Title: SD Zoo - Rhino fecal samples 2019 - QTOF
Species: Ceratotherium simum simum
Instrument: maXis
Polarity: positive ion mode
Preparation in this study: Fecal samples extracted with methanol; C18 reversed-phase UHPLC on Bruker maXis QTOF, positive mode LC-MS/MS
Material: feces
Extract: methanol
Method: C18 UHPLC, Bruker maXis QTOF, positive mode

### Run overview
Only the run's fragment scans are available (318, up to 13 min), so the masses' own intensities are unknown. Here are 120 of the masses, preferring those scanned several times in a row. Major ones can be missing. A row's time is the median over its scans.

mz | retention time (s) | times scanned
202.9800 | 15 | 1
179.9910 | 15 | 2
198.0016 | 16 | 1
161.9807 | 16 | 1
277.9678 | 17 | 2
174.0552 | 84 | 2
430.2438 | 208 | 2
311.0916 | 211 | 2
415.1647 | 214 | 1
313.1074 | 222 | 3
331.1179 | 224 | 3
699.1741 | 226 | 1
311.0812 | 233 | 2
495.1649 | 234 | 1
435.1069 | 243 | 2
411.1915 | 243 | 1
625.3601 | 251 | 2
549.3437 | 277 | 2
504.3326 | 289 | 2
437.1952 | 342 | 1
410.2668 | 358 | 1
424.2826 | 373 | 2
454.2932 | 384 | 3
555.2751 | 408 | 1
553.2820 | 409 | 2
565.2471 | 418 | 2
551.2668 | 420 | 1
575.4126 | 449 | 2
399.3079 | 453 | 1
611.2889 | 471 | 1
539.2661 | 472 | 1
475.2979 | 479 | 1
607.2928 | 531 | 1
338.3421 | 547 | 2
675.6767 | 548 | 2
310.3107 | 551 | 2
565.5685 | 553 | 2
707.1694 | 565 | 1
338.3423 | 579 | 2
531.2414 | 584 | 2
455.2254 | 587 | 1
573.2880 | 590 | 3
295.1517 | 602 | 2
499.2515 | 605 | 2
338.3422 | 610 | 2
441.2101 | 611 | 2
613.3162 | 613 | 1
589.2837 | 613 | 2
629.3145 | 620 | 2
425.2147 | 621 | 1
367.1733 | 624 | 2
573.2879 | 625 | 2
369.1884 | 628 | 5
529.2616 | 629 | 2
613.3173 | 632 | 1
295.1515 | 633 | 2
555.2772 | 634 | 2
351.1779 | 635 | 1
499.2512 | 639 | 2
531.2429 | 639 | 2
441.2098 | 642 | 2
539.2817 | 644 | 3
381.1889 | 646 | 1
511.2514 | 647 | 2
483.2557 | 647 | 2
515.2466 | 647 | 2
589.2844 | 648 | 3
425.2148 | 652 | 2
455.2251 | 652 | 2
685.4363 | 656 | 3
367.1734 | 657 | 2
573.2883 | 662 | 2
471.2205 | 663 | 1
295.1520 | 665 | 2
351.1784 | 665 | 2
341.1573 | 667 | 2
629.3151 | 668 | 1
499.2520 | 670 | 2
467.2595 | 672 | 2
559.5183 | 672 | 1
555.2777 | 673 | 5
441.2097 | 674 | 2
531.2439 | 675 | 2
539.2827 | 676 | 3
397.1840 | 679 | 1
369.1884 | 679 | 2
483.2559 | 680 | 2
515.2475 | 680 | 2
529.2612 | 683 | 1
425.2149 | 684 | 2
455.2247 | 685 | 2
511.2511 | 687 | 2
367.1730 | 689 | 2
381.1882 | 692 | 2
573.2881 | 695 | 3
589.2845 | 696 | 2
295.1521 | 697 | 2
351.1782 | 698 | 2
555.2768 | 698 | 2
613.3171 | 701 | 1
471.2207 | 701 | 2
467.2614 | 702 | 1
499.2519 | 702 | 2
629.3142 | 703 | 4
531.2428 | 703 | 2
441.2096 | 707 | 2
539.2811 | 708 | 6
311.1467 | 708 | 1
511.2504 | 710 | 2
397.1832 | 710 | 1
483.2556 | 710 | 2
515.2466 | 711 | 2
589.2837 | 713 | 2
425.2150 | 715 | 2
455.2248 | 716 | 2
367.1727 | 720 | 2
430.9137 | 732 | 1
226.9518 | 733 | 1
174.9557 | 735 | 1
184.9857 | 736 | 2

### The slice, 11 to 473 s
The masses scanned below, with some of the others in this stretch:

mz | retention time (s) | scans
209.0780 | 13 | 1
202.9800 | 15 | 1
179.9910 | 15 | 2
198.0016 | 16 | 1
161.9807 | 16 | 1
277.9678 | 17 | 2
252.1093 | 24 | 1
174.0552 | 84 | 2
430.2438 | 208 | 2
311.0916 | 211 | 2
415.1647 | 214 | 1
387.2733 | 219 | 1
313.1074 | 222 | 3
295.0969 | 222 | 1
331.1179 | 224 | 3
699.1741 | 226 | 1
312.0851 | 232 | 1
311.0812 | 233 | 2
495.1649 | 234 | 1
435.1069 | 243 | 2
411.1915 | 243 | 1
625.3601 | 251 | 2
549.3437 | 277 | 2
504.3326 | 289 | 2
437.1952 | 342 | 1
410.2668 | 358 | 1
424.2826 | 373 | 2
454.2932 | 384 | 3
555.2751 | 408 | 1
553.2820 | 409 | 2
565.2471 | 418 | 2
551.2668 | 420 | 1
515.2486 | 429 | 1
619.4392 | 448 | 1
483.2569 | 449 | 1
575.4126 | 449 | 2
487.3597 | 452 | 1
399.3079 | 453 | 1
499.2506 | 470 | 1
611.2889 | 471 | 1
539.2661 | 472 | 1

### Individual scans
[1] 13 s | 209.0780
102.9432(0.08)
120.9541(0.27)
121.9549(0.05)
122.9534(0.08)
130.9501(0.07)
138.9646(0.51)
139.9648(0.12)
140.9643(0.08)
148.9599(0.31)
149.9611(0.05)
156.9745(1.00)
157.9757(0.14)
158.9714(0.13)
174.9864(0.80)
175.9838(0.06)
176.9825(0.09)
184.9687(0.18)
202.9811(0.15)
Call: Reads as inorganic or metal-containing ion.

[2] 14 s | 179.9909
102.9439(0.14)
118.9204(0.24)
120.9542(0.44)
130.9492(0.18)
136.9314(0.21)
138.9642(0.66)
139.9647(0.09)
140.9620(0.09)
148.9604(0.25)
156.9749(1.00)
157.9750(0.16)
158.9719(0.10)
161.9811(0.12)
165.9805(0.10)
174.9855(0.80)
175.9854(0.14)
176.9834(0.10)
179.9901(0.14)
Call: Reads as inorganic or metal-containing ion.

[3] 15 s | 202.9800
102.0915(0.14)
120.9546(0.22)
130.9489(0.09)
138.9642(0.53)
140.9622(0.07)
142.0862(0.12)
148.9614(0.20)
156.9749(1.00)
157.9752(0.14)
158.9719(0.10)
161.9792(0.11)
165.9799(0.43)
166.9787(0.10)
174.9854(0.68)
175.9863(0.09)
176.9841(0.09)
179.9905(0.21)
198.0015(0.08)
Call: Reads as inorganic or metal-containing ion.

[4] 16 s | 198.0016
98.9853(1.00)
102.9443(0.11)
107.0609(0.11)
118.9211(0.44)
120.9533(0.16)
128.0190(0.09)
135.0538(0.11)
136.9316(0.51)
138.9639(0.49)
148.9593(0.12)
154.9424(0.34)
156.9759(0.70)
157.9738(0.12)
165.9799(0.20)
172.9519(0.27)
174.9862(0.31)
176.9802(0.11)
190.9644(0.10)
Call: Reads as inorganic or metal-containing ion.

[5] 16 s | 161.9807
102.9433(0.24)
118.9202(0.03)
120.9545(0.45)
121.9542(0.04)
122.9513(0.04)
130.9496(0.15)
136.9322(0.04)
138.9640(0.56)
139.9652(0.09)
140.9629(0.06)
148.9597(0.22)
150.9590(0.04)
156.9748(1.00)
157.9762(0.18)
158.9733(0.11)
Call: Reads as inorganic or metal-containing ion.

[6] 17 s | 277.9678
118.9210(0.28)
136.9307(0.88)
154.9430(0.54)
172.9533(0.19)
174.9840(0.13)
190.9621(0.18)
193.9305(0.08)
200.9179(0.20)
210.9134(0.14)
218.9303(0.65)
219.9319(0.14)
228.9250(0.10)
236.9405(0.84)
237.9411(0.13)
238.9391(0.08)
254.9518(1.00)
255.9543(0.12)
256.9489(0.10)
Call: Reads as inorganic or metal-containing ion.

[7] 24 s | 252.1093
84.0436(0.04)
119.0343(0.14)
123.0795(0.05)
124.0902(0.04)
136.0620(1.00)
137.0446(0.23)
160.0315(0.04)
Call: [M+H]+ of C10H13N5O3; best candidate, uncertain: Deoxyadenosine, Nc1ncnc2c1ncn2C1CC(O)C(CO)O1.
Annotated peaks:
- 137.0446 C5H5N4O+ (loss of C5H9NO2)
- 136.0620 C5H6N5+ (loss of C5H8O3)
- 119.0343 C5H3N4+ (loss of C5H11NO3)
Chance of each structure for C10H13N5O3 [M+H]+:
- Deoxyadenosine, Nc1ncnc2c1ncn2C1CC(O)C(CO)O1 59%
- 5'-deoxyadenosine, CC1OC(n2cnc3c(N)ncnc32)C(O)C1O 4%
- cordycepin, Nc1ncnc2c1ncn2C1OC(CO)CC1O 4%
- other 33%

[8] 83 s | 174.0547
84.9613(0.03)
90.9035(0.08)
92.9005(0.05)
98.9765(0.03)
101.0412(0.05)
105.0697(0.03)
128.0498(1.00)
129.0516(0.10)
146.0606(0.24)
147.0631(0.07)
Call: [M+H]+ of C10H7NO2; best candidate, uncertain: 2-quinolinecarboxylic acid, O=C(O)c1ccc2ccccc2n1.
Annotated peaks:
- 146.0606 C9H8NO+ (loss of CO)
- 128.0498 C9H6N+ (loss of CH2O2)
Chance of each structure for C10H7NO2 [M+H]+:
- 2-quinolinecarboxylic acid, O=C(O)c1ccc2ccccc2n1 64%
- other 36%

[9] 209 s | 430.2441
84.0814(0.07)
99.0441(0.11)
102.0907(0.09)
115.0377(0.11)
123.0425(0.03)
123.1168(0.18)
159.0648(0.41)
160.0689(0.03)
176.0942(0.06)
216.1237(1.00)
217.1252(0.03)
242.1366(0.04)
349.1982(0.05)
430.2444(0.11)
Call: Likely COC(=O)CCC(=O)OCCN1C(C)(C)CC(OC(=O)CCC(=O)OC)CC1(C)C (C21H35NO8, [M+H]+).
Annotated peaks:
- 430.2444 precursor
- 216.1237 C10H18NO4+
- 159.0648 C7H11O4+ from *CCOC(=O)CCC(=O)OC
- 123.1168 C9H15+
- 102.0907 C5H12NO+
- 99.0441 C5H7O2+
- 84.0814 C5H10N+ tetrahydropyridinium (piperidine type)
Chance of each structure for C21H35NO8 [M+H]+:
- COC(=O)CCC(=O)OCCN1C(C)(C)CC(OC(=O)CCC(=O)OC)CC1(C)C 78%
- other 22%

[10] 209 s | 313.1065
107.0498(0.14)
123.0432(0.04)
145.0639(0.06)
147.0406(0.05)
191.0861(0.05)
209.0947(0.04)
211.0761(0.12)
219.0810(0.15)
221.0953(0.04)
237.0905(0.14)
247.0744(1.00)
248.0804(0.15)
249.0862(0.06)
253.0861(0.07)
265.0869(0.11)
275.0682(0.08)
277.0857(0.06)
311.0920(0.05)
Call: Likely formula C18H16O5 ([M+H]+, ion C18H17O5+).
Annotated peaks:
- 277.0857 C18H13O3+ (loss of 2 H2O)
- 265.0869 C17H13O3+ (loss of CH4O2)
- 253.0861 C16H13O3+ (loss of C2H4O2)
- 247.0744 C17H11O2+
- 237.0905 C16H13O2+ (loss of C2H4O3)
- 221.0953 C16H13O+ (loss of C2H4O4)
- 219.0810 C16H11O+ (loss of C2H6O4)
- 211.0761 C14H11O2+ (loss of C4H6O3)
- 191.0861 C15H11+ (loss of C3H6O5)
- 145.0639 C10H9O+ (loss of C8H8O4)
- 107.0498 C7H7O+

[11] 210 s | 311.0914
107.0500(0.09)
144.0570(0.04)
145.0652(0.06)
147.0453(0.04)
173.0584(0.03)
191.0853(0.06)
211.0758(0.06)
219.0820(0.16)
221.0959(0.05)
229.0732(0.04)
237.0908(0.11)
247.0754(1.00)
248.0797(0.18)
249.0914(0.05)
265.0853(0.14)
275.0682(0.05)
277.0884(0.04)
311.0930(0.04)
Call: Likely formula C18H14O5 ([M+H]+, ion C18H15O5+).
Annotated peaks:
- 311.0930 precursor
- 265.0853 C17H13O3+ (loss of CH2O2)
- 249.0914 C17H13O2+ (loss of CH2O3)
- 247.0754 C17H11O2+ (loss of CH2O2 + H2O)
- 237.0908 C16H13O2+ (loss of C2H2O3)
- 221.0959 C16H13O+ (loss of C2H2O4)
- 219.0820 C16H11O+ (loss of C2H4O4)
- 211.0758 C14H11O2+ (loss of C4H4O3)
- 191.0853 C15H11+ (loss of C3H4O5)
- 147.0453 C9H7O2+ (loss of C9H8O3)
- 145.0652 C10H9O+ (loss of C8H6O4)
- 107.0500 C7H7O+

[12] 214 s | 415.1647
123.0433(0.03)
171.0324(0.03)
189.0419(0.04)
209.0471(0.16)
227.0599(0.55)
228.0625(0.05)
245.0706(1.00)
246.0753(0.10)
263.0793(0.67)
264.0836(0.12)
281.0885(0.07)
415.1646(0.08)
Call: Tentative formulas, best first: C17H27N4O6S+ 0.08. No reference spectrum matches.

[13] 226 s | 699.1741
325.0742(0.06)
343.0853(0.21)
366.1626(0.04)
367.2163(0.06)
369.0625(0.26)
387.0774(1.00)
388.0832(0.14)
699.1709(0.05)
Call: Tentative formulas, best first: C34H35O14S+ 0.14. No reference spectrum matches.

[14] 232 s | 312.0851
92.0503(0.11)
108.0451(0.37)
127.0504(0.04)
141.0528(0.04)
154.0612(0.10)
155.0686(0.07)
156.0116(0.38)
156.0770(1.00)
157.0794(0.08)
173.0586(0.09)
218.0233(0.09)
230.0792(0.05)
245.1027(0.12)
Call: Likely Sulfadimethoxine, COc1cc(NS(=O)(=O)c2ccc(N)cc2)nc(OC)n1 (C12H14N4O4S, [M+H]+). Class: Benzene and substituted derivatives. The selected precursor is its M+1 isotope peak.

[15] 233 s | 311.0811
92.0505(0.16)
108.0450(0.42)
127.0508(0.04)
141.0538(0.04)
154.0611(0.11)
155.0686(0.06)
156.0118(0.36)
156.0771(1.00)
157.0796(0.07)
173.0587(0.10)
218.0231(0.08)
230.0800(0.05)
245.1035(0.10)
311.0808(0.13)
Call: Likely Sulfadimethoxine, COc1cc(NS(=O)(=O)c2ccc(N)cc2)nc(OC)n1 (C12H14N4O4S, [M+H]+).
Annotated peaks:
- 311.0808 precursor
- 245.1035 C12H13N4O2+ (loss of H2O2S)
- 218.0231 C6H8N3O4S+ from *S(=O)(=O)Nc1cc(OC)nc(OC)n1
- 156.0771 C6H10N3O2+ from *Nc1cc(OC)nc(OC)n1
- 156.0118 C6H6NO2S+ from *S(=O)(=O)c1ccc(N)cc1
- 154.0611 C6H8N3O2+ from *Nc1cc(OC)nc(OC)n1
- 141.0538 C7H9O3+ (loss of C5H6N4OS)
- 108.0450 C6H6NO+
- 92.0505 C6H6N+ from *c1ccc(N)cc1
Chance of each structure for C12H14N4O4S [M+H]+:
- Sulfadimethoxine, COc1cc(NS(=O)(=O)c2ccc(N)cc2)nc(OC)n1 79%
- sulphamoprine, COc1cc(OC)nc(NS(=O)(=O)c2ccc(N)cc2)n1 9%
- Sulfadoxine, COc1ncnc(NS(=O)(=O)c2ccc(N)cc2)c1OC 5%
- other 7%

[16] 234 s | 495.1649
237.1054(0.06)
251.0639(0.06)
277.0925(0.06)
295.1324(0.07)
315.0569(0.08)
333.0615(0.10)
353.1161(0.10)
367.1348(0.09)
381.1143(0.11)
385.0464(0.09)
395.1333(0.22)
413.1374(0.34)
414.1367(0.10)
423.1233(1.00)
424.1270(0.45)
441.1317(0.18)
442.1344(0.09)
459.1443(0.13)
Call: Tentative composition C27H27O9+.
Annotated peaks:
- 459.1443 C27H23O7+ (loss of 2 H2O)
- 441.1317 C27H21O6+ (loss of 3 H2O)
- 423.1233 C27H19O5+
- 413.1374 C26H21O5+
- 395.1333 C19H23O9+ (loss of C8H4)
- 381.1143 C25H17O4+
- 367.1348 C25H19O3+
- 353.1161 C24H17O3+
- 333.0615 C16H13O8+ (loss of C11H14O)
- 295.1324 C19H19O3+
- 277.0925 C11H17O8+

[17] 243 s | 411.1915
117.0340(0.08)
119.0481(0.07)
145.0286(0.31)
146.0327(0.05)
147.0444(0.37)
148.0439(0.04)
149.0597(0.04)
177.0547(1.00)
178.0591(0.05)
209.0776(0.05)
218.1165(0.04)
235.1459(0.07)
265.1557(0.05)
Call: Likely COc1cc(C=CC(=O)NCCCCNC(=O)C=Cc2ccc(O)cc2)ccc1O (C23H26N2O5, [M+H]+).
Annotated peaks:
- 265.1557 C14H21N2O3+ (loss of C9H6O2)
- 235.1459 C13H19N2O2+ from *NCCCCNC(=O)C=Cc1ccc(O)cc1
- 218.1165 C13H16NO2+ from *CCCCNC(=O)C=Cc1ccc(O)cc1
- 177.0547 C10H9O3+ feruloyl acylium
- 147.0444 C9H7O2+ coumaroyl acylium
- 145.0286 C9H5O2+
- 119.0481 C8H7O+ from *C=Cc1ccc(O)cc1
- 117.0340 C8H5O+
Chance of each structure for C23H26N2O5 [M+H]+:
- COc1cc(C=CC(=O)NCCCCNC(=O)C=Cc2ccc(O)cc2)ccc1O 72%
- Coumaroyl feruloylputrescine, COc1cc(C=CC(=O)N(CCCCN)C(=O)C=Cc2ccc(O)cc2)ccc1O 4%
- other 24%

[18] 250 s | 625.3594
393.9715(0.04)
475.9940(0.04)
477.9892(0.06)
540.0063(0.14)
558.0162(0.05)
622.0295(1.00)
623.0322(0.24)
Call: The ion is C34H49N4O7+. This scan alone may not settle the call. Much of the strong signal is not assigned to this ion.

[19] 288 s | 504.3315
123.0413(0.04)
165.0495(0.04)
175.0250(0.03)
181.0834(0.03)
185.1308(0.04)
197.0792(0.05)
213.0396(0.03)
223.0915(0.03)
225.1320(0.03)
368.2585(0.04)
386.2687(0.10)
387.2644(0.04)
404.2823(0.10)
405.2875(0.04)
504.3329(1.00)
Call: Tentative composition C27H47NNaO6+. This scan alone may not settle the call.
Annotated peaks:
- 504.3329 precursor
- 404.2823 C24H38NO4+
- 225.1320 C9H21O6+
- 213.0396 C9H9O6+
- 175.0250 C6H7O6+

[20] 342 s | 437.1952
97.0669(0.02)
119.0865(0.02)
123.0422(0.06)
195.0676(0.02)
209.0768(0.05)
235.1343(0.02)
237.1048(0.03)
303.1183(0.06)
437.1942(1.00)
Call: Tentative composition C24H30NaO6+. This scan alone may not settle the call.
Annotated peaks:
- 437.1942 precursor
- 303.1183 C15H20NaO5+ (loss of C9H10O)
- 119.0865 C9H11+

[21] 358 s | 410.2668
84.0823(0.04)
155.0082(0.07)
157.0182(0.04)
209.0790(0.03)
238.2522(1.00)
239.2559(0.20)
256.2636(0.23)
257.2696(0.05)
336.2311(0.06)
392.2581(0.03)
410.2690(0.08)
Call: Likely formula C19H40NO6P ([M+H]+, ion C19H41NO6P+). This scan alone may not settle the call.
Annotated peaks:
- 410.2690 precursor
- 336.2311 C16H35NO4P+ (loss of C3H6O2)
- 256.2636 C16H34NO+ (loss of C3H7O5P)
- 238.2522 C16H32N+ (loss of C3H9O6P)

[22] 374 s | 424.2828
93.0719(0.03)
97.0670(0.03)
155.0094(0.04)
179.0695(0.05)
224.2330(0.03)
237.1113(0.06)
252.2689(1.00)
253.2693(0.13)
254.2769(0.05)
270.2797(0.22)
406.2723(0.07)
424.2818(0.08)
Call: Likely the lipid LPE O-15:1 (C20H42NO6P, [M+H]+).
Annotated peaks:
- 424.2818 precursor
- 406.2723 C20H41NO5P+ (loss of H2O)
- 270.2797 C17H36NO+ (loss of C3H7O5P)
- 252.2689 C17H34N+ (loss of C3H9O6P)
- 155.0094 C3H8O5P+

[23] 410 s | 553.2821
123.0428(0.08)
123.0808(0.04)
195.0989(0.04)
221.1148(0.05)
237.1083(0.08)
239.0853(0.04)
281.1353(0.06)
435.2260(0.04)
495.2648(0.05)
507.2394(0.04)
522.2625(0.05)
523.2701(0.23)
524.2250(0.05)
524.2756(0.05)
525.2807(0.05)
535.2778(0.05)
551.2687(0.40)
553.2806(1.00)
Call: Tentative composition C30H42NaO8+. This scan alone may not settle the call.
Annotated peaks:
- 553.2806 precursor
- 525.2807 C29H42NaO7+ (loss of CO)
- 523.2701 C29H40NaO7+ (loss of CH2O)
- 507.2394 C28H36NaO7+ (loss of C2H6O)
- 281.1353 C13H22NaO5+
- 239.0853 C19H11+
- 221.1148 C11H18NaO3+
- 123.0808 C8H11O+

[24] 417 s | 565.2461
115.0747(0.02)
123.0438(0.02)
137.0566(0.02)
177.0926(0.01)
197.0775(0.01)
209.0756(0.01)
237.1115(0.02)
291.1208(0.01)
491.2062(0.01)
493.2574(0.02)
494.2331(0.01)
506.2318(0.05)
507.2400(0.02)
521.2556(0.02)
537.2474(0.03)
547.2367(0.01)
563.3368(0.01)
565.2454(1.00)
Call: Tentative composition C33H33N4O5+.
Annotated peaks:
- 565.2454 precursor
- 547.2367 C33H31N4O4+ (loss of H2O)
- 537.2474 C32H33N4O4+ (loss of CO)
- 521.2556 C32H33N4O3+ (loss of CO2)
- 507.2400 C31H31N4O3+ (loss of C2H2O2)
- 494.2331 C32H32NO4+ (loss of CHN3O)
- 493.2574 C31H33N4O2+ (loss of C2O3)
- 491.2062 C30H27N4O3+ (loss of C3H6O2)
- 115.0747 C6H11O2+
Chance of each structure for C33H32N4O5 [M+H]+:
- C=CC1=C(C)c2nc1cc1[nH]c(cc3nc(cc4[nH]c([o+]2)c(C=C)c4C)C(C)=C3CCC(=O)O)c(CCC(=O)[O-])c1C 21%
- other 79%

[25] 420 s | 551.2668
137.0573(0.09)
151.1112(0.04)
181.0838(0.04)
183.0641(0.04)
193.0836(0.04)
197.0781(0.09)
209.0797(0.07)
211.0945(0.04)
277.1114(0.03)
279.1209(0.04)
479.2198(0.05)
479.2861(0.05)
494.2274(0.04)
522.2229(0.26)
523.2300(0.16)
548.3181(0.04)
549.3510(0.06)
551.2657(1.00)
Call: Likely formula C33H34N4O4 ([M+H]+, ion C33H35N4O4+). Class: Tetrapyrroles and derivatives. This scan alone may not settle the call.
Annotated peaks:
- 551.2657 precursor
- 151.1112 C10H15O+
Chance of each structure for C33H34N4O4 [M+H]+:
- CCCC1=C(C)c2cc3nc(cc4[nH]c(cc5[nH]c6c(c1n2)C(=O)OC(=O)c6c5C)C(CC)C4C)C(C(C)=O)=C3C 12%
- CCC1=C(C)C2=NC1=CC1=NC3=C(C(=O)OC(=O)C3=C1C)C1=NC(=CC3=NC(=C2)C(CC)=C3C)C(C)C1CCCO (in silico) 3%
- other 85%

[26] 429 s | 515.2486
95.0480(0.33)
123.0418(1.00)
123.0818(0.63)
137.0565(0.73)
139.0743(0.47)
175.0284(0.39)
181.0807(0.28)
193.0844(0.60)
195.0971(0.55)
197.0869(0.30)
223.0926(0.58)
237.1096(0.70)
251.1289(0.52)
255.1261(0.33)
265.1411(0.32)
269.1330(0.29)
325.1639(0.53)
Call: Tentative composition C23H40NaO11+. This scan alone may not settle the call.
Annotated peaks:
- 269.1330 C21H17+
- 265.1411 C13H22NaO4+
- 251.1289 C14H19O4+
- 123.0818 C8H11O+

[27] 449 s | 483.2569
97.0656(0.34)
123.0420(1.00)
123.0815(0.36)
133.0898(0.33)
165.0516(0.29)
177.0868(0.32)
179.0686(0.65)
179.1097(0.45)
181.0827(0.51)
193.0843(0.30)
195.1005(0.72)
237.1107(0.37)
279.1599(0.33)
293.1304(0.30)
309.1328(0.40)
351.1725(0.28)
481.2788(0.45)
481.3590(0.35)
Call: Fragments with one fitting formula: 123.0815 C8H11O+, 97.0656 C6H9O+. No formula scored well. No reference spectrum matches.

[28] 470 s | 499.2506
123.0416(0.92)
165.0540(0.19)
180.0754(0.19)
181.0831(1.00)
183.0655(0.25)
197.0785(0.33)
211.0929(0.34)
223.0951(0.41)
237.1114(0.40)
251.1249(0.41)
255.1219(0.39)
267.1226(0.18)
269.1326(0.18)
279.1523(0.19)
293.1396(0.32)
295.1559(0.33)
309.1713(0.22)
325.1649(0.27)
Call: No formula scored well. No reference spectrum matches.

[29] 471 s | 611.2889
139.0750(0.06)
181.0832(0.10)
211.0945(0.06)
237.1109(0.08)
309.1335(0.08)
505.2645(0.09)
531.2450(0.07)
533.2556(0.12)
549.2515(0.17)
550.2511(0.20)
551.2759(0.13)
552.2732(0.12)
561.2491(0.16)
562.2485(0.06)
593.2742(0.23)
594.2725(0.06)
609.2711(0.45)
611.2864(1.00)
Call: Likely formula C35H38N4O6 ([M+H]+, ion C35H39N4O6+).
Annotated peaks:
- 611.2864 precursor
- 593.2742 C35H37N4O5+ (loss of H2O)
- 561.2491 C34H33N4O4+
- 549.2515 C33H33N4O4+ (loss of C2H6O2)
- 533.2556 C33H33N4O3+ (loss of C2H6O3)
- 139.0750 C8H11O2+
Chance of each structure for C35H38N4O6 [M+H]+:
- CCc1c2[nH]c(c1C)C=C1NC(=C3c4[nH]c(c(C)c4C(=O)C3C(=O)OC)C=c3[nH]c(c(C=O)c3CC)=C2)C(CCC(=O)O)C1C 20%
- C=CC1=C2C=c3[nH]c(c(CC)c3C)=Cc3[nH]c4c(c3C)C(=O)C(C(=O)OC)C4=C3NC(=CC4(N2)OC14C)C(C)C3CCC(=O)O 4%
- other 76%

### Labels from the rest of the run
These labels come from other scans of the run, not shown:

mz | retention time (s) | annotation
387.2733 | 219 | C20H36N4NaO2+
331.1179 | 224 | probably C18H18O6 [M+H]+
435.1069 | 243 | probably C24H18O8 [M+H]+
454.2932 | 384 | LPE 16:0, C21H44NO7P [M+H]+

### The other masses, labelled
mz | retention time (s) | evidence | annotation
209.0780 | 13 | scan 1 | probably an inorganic or metal-containing ion
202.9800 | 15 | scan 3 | probably an inorganic or metal-containing ion
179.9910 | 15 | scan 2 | probably an inorganic or metal-containing ion
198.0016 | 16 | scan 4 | probably an inorganic or metal-containing ion
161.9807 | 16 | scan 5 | probably an inorganic or metal-containing ion
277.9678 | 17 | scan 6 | probably an inorganic or metal-containing ion
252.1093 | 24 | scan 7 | tentatively Deoxyadenosine, C10H13N5O3 [M+H]+
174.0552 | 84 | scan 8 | tentatively 2-quinolinecarboxylic acid, C10H7NO2 [M+H]+
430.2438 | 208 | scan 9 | likely COC(=O)CCC(=O)OCCN1C(C)(C)CC(OC(=O)CCC(=O)OC)CC1(C)C, C21H35NO8 [M+H]+, usually a lab contaminant
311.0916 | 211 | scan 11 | probably C18H14O5 [M+H]+
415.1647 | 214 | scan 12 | unassigned
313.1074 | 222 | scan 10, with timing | probably [M+H-H2O]+ of the molecule that gives 331.1179 (C18H18O6)
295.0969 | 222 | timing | probably [M+H-2H2O]+ of the molecule that gives 331.1179 (C18H18O6)
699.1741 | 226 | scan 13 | unassigned
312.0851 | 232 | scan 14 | perhaps an isotope peak of C12H15N4O4S+
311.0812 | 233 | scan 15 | likely Sulfadimethoxine, C12H14N4O4S [M+H]+, often an added standard
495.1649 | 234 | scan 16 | tentatively C27H27O9+
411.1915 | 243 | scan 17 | likely COc1cc(C=CC(=O)NCCCCNC(=O)C=Cc2ccc(O)cc2)ccc1O, C23H26N2O5 [M+H]+
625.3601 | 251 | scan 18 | probably C34H49N4O7+ (the spectrum may be mixed)
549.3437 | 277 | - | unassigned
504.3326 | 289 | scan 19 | tentatively C27H47NNaO6+
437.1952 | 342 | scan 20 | tentatively C24H30NaO6+
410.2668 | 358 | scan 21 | probably C19H40NO6P [M+H]+
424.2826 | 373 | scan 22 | likely LPE O-15:1, C20H42NO6P [M+H]+
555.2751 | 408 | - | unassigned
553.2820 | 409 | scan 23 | tentatively C30H42NaO8+
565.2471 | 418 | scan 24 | tentatively C33H33N4O5+
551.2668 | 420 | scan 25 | probably C33H34N4O4 [M+H]+
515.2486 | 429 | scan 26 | tentatively C23H40NaO11+
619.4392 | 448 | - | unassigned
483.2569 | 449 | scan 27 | unassigned
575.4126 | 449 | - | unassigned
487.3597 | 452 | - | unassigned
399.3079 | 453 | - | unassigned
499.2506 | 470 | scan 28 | unassigned
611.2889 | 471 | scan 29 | probably C35H38N4O6 [M+H]+
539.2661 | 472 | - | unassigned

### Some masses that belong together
- At 224 s, 3 masses probably come from one molecule, C18H18O6: 331.1179 [M+H]+, 313.1074 [M+H-H2O]+ and 295.0969 [M+H-2H2O]+.